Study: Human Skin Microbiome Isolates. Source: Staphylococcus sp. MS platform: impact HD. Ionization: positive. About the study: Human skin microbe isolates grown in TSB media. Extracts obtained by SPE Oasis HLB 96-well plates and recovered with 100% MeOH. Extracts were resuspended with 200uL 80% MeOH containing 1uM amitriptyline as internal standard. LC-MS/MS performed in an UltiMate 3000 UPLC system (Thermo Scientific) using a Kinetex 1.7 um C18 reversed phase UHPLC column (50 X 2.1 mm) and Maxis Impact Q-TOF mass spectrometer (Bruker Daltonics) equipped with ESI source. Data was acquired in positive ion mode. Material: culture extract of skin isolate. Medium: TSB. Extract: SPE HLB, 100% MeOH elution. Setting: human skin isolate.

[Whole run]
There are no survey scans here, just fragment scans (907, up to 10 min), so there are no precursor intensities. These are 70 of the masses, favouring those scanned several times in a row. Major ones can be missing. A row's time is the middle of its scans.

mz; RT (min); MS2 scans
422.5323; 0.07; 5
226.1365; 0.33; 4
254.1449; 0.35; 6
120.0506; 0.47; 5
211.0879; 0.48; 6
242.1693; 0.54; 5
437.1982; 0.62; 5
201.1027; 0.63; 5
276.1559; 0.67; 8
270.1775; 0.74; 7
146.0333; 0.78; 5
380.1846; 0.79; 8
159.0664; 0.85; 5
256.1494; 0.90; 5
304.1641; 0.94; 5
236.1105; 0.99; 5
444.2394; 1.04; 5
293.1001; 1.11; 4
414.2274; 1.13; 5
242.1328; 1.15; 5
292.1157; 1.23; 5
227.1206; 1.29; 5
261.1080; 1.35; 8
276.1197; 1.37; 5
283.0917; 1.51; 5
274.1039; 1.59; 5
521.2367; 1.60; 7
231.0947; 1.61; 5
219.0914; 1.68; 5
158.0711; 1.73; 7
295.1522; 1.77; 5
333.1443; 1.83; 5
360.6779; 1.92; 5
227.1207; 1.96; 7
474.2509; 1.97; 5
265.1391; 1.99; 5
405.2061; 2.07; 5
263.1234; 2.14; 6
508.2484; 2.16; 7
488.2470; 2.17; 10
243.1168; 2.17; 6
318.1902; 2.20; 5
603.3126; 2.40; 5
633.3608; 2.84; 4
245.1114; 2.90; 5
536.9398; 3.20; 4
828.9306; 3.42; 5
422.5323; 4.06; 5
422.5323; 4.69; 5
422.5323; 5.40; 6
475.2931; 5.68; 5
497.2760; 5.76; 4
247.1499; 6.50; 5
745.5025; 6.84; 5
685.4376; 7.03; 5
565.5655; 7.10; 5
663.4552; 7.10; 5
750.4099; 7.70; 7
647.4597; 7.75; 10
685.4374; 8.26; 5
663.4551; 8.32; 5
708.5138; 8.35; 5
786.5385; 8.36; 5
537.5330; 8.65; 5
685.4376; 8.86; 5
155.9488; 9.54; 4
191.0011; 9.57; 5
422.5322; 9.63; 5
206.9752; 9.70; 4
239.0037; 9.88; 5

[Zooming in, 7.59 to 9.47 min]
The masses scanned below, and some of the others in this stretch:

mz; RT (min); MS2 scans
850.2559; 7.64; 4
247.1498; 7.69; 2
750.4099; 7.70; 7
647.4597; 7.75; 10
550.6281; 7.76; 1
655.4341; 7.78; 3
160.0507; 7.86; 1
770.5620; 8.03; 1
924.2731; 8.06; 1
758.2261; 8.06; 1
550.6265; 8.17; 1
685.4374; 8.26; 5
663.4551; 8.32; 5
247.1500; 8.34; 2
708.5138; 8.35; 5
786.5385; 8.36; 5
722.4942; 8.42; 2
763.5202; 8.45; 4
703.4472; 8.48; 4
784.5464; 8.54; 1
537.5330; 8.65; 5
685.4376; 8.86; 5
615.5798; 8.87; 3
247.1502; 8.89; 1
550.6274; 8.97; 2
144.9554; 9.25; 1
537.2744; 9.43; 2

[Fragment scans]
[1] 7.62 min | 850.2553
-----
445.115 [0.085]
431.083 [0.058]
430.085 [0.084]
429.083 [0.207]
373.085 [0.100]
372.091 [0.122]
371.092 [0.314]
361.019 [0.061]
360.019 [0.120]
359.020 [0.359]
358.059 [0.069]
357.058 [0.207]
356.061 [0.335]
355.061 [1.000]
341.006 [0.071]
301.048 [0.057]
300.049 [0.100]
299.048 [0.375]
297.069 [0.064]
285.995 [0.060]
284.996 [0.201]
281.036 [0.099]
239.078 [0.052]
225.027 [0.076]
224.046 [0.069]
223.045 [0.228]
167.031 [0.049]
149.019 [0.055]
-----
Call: Best ion formula, uncertain: C42H44NO18+. Another ion of the same compound would help confirm this.

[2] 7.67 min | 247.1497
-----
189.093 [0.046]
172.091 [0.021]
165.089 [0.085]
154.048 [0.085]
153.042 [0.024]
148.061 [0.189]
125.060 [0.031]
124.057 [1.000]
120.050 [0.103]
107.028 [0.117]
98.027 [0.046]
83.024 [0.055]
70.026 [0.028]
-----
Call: Not annotated.

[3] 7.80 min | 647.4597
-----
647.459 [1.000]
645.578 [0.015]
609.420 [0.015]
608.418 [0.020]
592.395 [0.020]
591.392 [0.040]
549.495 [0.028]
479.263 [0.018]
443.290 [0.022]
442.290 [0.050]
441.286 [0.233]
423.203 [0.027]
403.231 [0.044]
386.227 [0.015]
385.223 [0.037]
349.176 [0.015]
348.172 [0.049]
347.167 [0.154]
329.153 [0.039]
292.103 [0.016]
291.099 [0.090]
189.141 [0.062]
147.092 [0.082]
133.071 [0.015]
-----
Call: Composition C42H64O3P+; not identified further. A better scan would help confirm this.

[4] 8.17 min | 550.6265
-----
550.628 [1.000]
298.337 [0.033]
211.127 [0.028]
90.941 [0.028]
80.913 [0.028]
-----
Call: Reads as inorganic or metal-containing ion. A better scan would help confirm this.

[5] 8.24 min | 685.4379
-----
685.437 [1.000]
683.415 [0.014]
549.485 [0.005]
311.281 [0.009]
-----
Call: Composition C42H63NaO4P+; not identified further. Another ion of the same compound would help confirm this.

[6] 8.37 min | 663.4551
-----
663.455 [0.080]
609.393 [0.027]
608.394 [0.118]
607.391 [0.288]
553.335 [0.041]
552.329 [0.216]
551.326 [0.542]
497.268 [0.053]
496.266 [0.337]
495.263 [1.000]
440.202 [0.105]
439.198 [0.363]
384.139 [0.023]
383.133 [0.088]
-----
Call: Composition C42H64O4P+; not identified further. A better scan would help confirm this.

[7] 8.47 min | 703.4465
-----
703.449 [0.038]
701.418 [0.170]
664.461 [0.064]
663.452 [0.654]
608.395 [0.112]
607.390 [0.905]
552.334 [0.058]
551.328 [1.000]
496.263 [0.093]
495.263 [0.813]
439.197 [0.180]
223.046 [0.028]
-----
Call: Best ion formula, uncertain: C42H65NaO5P+.

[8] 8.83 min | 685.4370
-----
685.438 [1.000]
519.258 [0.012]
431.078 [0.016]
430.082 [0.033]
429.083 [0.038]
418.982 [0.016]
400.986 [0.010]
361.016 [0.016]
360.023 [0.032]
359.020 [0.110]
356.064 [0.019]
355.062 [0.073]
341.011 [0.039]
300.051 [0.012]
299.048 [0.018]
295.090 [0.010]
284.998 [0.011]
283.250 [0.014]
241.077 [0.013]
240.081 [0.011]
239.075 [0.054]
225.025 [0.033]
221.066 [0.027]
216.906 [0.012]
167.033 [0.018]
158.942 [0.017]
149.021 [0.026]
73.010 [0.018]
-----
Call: Best ion formula, uncertain: C42H63NaO4P+. Another ion of the same compound would help confirm this.

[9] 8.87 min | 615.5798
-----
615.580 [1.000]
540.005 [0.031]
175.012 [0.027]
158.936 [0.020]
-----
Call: Reads as inorganic or metal-containing ion. A better scan would help confirm this.

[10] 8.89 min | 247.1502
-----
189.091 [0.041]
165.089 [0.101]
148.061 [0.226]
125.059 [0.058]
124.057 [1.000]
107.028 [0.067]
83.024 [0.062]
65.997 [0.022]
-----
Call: Not annotated.

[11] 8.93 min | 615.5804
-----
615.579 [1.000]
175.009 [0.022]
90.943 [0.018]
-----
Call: Best ion formula, uncertain: C38H76N2NaO2+. A better scan would help confirm this.

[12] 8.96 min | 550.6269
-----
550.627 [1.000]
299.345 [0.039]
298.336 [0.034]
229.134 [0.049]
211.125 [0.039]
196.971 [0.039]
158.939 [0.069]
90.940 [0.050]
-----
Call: Reads as inorganic or metal-containing ion. A better scan would help confirm this.

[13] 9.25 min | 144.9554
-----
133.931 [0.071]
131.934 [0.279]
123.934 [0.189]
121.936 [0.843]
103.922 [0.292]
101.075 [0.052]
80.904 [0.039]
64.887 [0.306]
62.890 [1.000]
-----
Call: Reads as inorganic or metal-containing ion.

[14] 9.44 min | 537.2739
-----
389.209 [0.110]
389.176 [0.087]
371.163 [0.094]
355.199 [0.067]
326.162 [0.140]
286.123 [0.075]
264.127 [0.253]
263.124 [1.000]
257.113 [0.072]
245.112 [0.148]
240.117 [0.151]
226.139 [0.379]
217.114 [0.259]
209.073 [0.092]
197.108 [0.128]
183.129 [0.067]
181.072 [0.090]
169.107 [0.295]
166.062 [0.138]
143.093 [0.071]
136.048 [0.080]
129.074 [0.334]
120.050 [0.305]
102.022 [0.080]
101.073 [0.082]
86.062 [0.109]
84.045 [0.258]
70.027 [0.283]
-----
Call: By mass alone: 143.093 C5H11N4O+, 84.045 C4H6NO+. Possible markers: 84.045 (glutamate or glutamine fragment).

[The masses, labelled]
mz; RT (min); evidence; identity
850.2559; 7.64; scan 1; tentatively C42H44NO18+
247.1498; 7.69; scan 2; unknown
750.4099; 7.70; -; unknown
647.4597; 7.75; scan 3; probably C42H64O3P+
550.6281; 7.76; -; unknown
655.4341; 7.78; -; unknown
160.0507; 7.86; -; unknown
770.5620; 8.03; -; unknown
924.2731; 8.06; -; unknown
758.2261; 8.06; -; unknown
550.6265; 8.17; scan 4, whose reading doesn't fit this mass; unknown
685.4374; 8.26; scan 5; probably C42H63NaO4P+
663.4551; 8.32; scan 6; probably C42H64O4P+
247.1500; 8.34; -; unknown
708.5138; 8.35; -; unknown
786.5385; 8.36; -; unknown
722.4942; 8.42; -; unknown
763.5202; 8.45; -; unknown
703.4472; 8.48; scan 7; tentatively C42H65NaO5P+
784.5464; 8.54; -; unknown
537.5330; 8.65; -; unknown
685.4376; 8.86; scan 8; tentatively C42H63NaO4P+
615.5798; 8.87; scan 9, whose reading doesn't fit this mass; unknown
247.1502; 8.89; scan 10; unknown
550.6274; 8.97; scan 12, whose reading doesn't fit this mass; unknown
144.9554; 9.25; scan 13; probably an inorganic or metal-containing ion
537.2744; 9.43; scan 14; unknown